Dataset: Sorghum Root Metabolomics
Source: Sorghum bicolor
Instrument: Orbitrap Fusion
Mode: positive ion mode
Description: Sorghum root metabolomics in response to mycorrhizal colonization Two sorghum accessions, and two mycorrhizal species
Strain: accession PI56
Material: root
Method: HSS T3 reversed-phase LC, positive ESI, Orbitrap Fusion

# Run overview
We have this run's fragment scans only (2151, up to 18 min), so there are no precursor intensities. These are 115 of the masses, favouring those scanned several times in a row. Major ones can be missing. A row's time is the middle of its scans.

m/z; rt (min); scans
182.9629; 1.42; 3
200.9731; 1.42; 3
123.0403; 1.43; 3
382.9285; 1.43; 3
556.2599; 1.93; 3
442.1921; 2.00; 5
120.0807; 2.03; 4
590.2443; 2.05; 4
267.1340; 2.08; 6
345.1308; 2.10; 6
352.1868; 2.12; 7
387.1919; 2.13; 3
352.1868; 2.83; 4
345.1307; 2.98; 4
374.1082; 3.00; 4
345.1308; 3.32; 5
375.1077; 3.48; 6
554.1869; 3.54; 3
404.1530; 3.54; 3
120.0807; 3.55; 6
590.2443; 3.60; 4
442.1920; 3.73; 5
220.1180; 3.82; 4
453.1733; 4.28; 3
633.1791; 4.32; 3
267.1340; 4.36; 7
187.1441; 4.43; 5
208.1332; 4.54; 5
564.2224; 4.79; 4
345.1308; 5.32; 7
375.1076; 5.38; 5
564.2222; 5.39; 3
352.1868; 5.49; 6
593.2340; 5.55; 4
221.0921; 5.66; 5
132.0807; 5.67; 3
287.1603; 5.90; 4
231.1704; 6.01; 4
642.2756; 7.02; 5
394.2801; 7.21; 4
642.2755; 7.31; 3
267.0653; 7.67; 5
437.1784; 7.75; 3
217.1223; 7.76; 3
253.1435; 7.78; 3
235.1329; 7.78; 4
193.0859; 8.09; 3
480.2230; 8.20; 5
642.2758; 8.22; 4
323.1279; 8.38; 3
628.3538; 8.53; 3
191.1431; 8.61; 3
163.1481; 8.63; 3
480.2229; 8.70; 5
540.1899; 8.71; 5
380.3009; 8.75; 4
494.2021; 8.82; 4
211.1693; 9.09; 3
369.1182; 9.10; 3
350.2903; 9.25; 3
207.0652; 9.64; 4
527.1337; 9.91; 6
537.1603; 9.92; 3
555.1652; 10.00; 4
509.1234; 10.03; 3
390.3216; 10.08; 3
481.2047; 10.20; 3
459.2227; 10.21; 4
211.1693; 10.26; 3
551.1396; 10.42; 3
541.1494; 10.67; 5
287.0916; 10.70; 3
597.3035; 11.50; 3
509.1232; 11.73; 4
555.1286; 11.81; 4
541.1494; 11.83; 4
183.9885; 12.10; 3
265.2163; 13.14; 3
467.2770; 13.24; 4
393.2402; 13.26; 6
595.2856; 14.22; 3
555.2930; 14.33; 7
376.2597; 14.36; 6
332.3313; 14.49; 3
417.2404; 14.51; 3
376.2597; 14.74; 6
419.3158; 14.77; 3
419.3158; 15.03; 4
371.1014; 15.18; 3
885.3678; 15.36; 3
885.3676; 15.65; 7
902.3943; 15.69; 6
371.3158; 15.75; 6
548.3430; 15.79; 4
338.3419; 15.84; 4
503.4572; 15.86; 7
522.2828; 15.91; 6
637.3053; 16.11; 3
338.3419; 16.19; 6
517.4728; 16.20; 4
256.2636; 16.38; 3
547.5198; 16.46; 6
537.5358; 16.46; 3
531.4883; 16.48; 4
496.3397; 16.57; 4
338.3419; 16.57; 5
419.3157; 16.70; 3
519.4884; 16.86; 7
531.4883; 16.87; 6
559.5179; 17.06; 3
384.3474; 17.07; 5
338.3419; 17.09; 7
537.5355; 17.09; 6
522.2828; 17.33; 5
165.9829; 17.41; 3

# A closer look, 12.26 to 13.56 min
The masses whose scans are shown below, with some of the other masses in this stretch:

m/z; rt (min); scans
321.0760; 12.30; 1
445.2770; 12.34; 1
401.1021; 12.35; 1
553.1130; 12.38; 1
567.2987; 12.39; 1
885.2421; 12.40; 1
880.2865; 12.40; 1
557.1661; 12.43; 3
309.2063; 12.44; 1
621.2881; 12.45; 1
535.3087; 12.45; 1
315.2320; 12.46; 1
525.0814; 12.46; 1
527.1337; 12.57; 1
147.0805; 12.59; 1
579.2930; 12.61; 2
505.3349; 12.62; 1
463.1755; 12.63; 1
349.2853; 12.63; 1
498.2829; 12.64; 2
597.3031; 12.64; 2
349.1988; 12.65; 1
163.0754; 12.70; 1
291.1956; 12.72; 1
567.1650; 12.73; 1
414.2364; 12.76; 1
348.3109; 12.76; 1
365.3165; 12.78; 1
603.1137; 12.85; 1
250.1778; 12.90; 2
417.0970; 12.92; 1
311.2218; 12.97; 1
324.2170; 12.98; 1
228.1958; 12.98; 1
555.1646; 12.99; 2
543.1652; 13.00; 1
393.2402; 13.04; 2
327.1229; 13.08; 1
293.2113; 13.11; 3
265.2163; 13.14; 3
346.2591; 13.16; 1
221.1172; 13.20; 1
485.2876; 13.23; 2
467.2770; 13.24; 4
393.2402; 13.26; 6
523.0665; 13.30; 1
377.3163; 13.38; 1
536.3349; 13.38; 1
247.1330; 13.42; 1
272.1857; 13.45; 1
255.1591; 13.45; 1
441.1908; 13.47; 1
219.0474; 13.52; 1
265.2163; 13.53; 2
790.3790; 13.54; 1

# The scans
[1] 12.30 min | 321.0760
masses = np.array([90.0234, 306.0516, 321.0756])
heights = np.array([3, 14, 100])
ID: Ion formula probably C19H13O5+. This scan alone may not settle the call.

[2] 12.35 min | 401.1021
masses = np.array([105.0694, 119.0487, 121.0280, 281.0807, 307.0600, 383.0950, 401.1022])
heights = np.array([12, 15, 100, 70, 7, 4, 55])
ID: Ion formula probably C24H17O6+.

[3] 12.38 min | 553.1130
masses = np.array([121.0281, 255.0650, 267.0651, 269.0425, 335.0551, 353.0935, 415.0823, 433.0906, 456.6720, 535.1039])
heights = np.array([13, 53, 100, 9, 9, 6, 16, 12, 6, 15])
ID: Ion formula probably C31H21O10+.

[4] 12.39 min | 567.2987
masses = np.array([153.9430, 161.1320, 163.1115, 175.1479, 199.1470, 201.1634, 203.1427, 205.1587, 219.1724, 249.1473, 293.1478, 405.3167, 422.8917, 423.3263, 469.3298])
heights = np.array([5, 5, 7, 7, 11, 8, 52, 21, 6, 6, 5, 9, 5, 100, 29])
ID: Ion formula probably C30H47O8S+.

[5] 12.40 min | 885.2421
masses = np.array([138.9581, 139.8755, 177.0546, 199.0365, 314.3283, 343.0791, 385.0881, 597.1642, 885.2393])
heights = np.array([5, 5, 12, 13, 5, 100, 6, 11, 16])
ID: Tentatively COc1cc(C=CC(=O)OCC2OC(COC(C)=O)(OC3OC(COC(C)=O)C(O)C(OC(C)=O)C3OC(C)=O)C(OC(=O)C=Cc3ccc(O)c(OC)c3)C2O)ccc1O or a related isomer (C40H46O21, [M+Na]+). Likely class: Carboxylic acids and derivatives. Another ion of the same compound would help confirm this.

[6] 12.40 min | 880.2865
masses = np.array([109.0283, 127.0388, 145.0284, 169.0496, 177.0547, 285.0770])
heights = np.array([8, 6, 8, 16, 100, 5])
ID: Elutes with scan 5, and together they fit one molecule, C40H46O21, as [M+Na]+ there and [M+NH4]+ here. Tentatively COc1cc(C=CC(=O)OCC2OC(COC(C)=O)(OC3OC(COC(C)=O)C(O)C(OC(C)=O)C3OC(C)=O)C(OC(=O)C=Cc3ccc(O)c(OC)c3)C2O)ccc1O or a related isomer (C40H46O21, [M+NH4]+). Likely class: Carboxylic acids and derivatives.

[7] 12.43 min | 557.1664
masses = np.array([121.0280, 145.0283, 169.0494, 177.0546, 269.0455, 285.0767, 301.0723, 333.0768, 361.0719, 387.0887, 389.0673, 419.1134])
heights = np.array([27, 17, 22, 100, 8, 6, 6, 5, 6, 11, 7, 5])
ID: C28H29O12+; most likely C28H30O13 as [M+H-H2O]+. No structure assigned. This scan alone may not settle the call.

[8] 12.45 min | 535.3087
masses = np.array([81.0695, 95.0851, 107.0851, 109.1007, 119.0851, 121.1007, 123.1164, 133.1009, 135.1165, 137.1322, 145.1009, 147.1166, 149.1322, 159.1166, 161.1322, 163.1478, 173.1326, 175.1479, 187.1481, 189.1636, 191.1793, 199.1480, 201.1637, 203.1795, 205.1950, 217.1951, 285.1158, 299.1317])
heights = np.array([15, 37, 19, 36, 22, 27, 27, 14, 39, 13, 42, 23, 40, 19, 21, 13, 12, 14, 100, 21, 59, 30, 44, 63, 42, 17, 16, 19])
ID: Low-mass fragments fit 149.1322 C11H17+, 145.1009 C11H13+, 135.1165 C10H15+, 109.1007 C8H13+, 95.0851 C7H11+.

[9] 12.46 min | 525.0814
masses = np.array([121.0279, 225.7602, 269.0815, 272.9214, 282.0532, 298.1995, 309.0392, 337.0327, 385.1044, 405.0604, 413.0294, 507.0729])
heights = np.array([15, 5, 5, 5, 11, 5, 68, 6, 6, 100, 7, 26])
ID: Assigned product ions: 309.0392 C17H9O6+, 121.0279 C7H5O2+. C29H17O10+; most likely C29H16O10 as [M+H]+. No structure assigned.

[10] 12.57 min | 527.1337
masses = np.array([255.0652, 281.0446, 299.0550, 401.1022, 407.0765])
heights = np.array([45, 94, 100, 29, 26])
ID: C30H23O9+; most likely C30H22O9 as [M+H]+. No structure assigned.

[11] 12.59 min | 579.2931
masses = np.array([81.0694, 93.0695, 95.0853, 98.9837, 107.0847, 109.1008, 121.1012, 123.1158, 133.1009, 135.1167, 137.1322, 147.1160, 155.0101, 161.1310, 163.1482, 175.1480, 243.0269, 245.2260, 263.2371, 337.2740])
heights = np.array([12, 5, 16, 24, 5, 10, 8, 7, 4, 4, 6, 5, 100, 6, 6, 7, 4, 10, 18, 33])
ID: Assigned ions: 245.2260 C18H29+, 155.0101 C3H8O5P+, 109.1008 C8H13+, 98.9837 H4O4P+, 95.0853 C7H11+, 81.0694 C6H9+. Ion formula probably C27H48O11P+. Likely class: Glycerophospholipids.

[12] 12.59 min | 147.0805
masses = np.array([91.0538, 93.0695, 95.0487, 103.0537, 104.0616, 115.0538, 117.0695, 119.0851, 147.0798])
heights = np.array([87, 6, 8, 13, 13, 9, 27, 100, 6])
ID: Losses from the precursor: CO to 119.0851, CH2O to 117.0695. [M+H-H2O]+ of C10H12O2; best candidate, uncertain: 2,4,6-trimethylbenzoic acid, Cc1cc(C)c(C(=O)O)c(C)c1. Likely class: Benzene and substituted derivatives.
Structure candidates for C10H12O2 [M+H-H2O]+, most likely first:
- 2,4,6-trimethylbenzoic acid, Cc1cc(C)c(C(=O)O)c(C)c1: 0.53
- not listed: 0.47

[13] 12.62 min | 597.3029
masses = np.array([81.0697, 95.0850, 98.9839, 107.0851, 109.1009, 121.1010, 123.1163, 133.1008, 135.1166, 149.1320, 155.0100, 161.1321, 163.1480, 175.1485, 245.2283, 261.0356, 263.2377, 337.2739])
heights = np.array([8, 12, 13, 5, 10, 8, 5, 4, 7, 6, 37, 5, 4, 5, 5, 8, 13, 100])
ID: Peaks explained: 155.0100 C3H8O5P+, 98.9839 H4O4P+. Composition C27H50O12P+; not identified further.

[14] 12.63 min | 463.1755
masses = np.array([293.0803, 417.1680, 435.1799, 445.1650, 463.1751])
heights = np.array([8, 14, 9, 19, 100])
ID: Losses from the precursor: CO to 435.1799, CH2O2 to 417.1680. Fragment formulas: 435.1799 C26H27O6+, 417.1680 C26H25O5+, 293.0803 C18H13O4+. Ion formula probably C27H27O7+.

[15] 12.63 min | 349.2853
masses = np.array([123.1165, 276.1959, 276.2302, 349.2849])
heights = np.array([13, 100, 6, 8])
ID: C21H37N2O2+; most likely C21H36N2O2 as [M+H]+. No structure assigned.

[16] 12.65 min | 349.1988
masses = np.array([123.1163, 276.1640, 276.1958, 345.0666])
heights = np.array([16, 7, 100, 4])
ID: Composition C18H30NaO5+; not identified further. Another ion of the same compound would help confirm this.

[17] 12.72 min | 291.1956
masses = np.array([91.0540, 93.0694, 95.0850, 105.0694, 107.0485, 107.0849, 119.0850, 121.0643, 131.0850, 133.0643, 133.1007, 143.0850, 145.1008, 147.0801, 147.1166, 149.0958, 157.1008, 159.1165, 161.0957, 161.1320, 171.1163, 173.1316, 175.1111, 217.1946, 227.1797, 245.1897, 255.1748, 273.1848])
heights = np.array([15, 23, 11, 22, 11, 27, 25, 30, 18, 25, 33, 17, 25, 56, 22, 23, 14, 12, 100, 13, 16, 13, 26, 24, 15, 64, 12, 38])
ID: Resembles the [M+H-H2O]+ spectrum of 7-hydroxy-1,4a-dimethyl-9-oxo-7-propan-2-yl-2,3,4,4b,5,6,10,10a-octahydrophenanthrene-1-carboxylic acid (CC(C)C1(O)C=C2C(=O)CC3C(C)(C(=O)O)CCCC3(C)C2CC1, m/z 317.2111); the precursor differs by -C2H2. That gives C18H27O3+. The scaffold is a hypothesis.

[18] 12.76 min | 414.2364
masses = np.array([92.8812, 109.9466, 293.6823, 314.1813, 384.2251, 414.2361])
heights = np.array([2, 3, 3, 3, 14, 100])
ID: C21H33N3NaO4+; most likely C21H33N3O4 as [M+Na]+. No structure assigned. Another ion of the same compound would help confirm this.

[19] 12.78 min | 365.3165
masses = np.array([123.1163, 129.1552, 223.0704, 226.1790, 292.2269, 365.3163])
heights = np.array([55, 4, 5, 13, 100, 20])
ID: Peaks explained: 292.2269 C18H30NO2+, 226.1790 C13H24NO2+, 123.1163 C9H15+. C22H41N2O2+; most likely C22H40N2O2 as [M+H]+. No structure assigned.
Structure candidates for C22H40N2O2 [M+H]+, most likely first:
- CCC(C)(CC)C1C(=O)N(C2CC(C)(C)NC(C)(C)C2)C(=O)C1C(C)C: 0.06
- CCCCCCCCCC1CC(=O)N(C2CC(C)(C)NC(C)(C)C2)C1=O (in silico): 0.04
- not listed: 0.90

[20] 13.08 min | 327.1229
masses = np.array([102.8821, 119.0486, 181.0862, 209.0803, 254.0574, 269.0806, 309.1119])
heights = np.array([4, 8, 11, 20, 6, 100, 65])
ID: Composition C19H19O5+; not identified further.

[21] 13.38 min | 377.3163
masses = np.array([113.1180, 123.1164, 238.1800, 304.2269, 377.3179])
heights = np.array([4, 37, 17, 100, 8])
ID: C23H41N2O2+; most likely C23H40N2O2 as [M+H]+. No structure assigned.

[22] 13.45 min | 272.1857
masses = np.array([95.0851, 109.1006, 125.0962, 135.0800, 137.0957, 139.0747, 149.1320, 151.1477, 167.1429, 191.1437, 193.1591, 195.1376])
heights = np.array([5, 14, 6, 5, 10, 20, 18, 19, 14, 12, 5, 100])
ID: C14H26NO4+; most likely C14H22O4 as [M+NH4]+. No structure assigned.

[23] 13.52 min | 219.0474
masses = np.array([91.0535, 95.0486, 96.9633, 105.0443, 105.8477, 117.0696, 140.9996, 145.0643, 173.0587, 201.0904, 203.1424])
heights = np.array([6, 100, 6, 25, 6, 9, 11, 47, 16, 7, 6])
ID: Composition C12H11O2S+; not identified further. Likely class: Benzene and substituted derivatives.

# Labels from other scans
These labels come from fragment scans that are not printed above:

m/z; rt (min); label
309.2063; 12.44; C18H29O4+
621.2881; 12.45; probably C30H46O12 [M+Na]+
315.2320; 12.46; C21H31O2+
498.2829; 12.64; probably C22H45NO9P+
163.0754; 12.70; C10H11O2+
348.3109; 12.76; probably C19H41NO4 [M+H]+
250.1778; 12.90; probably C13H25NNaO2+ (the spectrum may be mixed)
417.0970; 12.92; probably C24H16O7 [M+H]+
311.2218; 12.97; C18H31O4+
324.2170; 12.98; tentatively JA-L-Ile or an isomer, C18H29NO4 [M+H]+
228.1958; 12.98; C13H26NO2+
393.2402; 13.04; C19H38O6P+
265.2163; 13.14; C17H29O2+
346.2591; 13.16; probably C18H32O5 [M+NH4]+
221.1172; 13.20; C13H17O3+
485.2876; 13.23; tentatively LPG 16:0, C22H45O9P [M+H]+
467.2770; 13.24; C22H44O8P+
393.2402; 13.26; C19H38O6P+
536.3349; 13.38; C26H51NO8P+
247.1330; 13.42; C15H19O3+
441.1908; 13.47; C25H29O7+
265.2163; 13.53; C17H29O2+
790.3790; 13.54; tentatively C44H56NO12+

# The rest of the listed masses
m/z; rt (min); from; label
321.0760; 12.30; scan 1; tentatively C19H13O5+
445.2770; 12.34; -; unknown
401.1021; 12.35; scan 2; tentatively C24H17O6+
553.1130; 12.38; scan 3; tentatively C31H21O10+
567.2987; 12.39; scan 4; tentatively C30H47O8S+
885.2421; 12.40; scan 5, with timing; probably [M+Na]+ of the molecule that gives 880.2865 (C40H46O21)
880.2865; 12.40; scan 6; tentatively COc1cc(C=CC(=O)OCC2OC(COC(C)=O)(OC3OC(COC(C)=O)C(O)C(OC(C)=O)C3OC(C)=O)C(OC(=O)C=Cc3ccc(O)c(OC)c3)C2O)ccc1O or an isomer, C40H46O21 [M+NH4]+
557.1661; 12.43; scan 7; probably C28H30O13 [M+H-H2O]+
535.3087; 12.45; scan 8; unknown
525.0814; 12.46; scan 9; probably C29H16O10 [M+H]+
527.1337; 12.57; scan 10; probably C30H22O9 [M+H]+
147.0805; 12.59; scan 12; tentatively 2,4,6-trimethylbenzoic acid, C10H12O2 [M+H-H2O]+
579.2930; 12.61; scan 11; tentatively C27H48O11P+
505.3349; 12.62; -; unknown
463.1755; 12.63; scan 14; tentatively C27H27O7+
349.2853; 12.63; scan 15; probably C21H36N2O2 [M+H]+
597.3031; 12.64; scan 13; probably C27H50O12P+
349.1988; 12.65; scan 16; probably C18H30NaO5+
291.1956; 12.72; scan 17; C18H27O3+
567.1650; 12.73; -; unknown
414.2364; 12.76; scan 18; probably C21H33N3O4 [M+Na]+
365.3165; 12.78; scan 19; probably C22H40N2O2 [M+H]+
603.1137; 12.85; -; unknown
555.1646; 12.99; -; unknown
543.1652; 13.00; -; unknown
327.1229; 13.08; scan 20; C19H19O5+
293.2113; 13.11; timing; probably [M+H-2H2O]+ of the molecule that gives 346.2591 (C18H32O5)
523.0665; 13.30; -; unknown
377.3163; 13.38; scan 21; probably C23H40N2O2 [M+H]+
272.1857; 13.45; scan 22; probably C14H22O4 [M+NH4]+
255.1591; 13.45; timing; probably [M+H]+ of the molecule that gives 272.1857 (C14H22O4)
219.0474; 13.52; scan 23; C12H11O2S+

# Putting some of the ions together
- At 12.40 min, 2 masses probably come from one molecule, tentatively COc1cc(C=CC(=O)OCC2OC(COC(C)=O)(OC3OC(COC(C)=O)C(O)C(OC(C)=O)C3OC(C)=O)C(OC(=O)C=Cc3ccc(O)c(OC)c3)C2O)ccc1O or an isomer (C40H46O21): 880.2865 [M+NH4]+ and 885.2421 [M+Na]+.
- At 13.16 min, 2 masses probably come from one molecule, C18H32O5: 346.2591 [M+NH4]+ and 293.2113 [M+H-2H2O]+.
- At 13.45 min, 2 masses probably come from one molecule, C14H22O4: 272.1857 [M+NH4]+ and 255.1591 [M+H]+.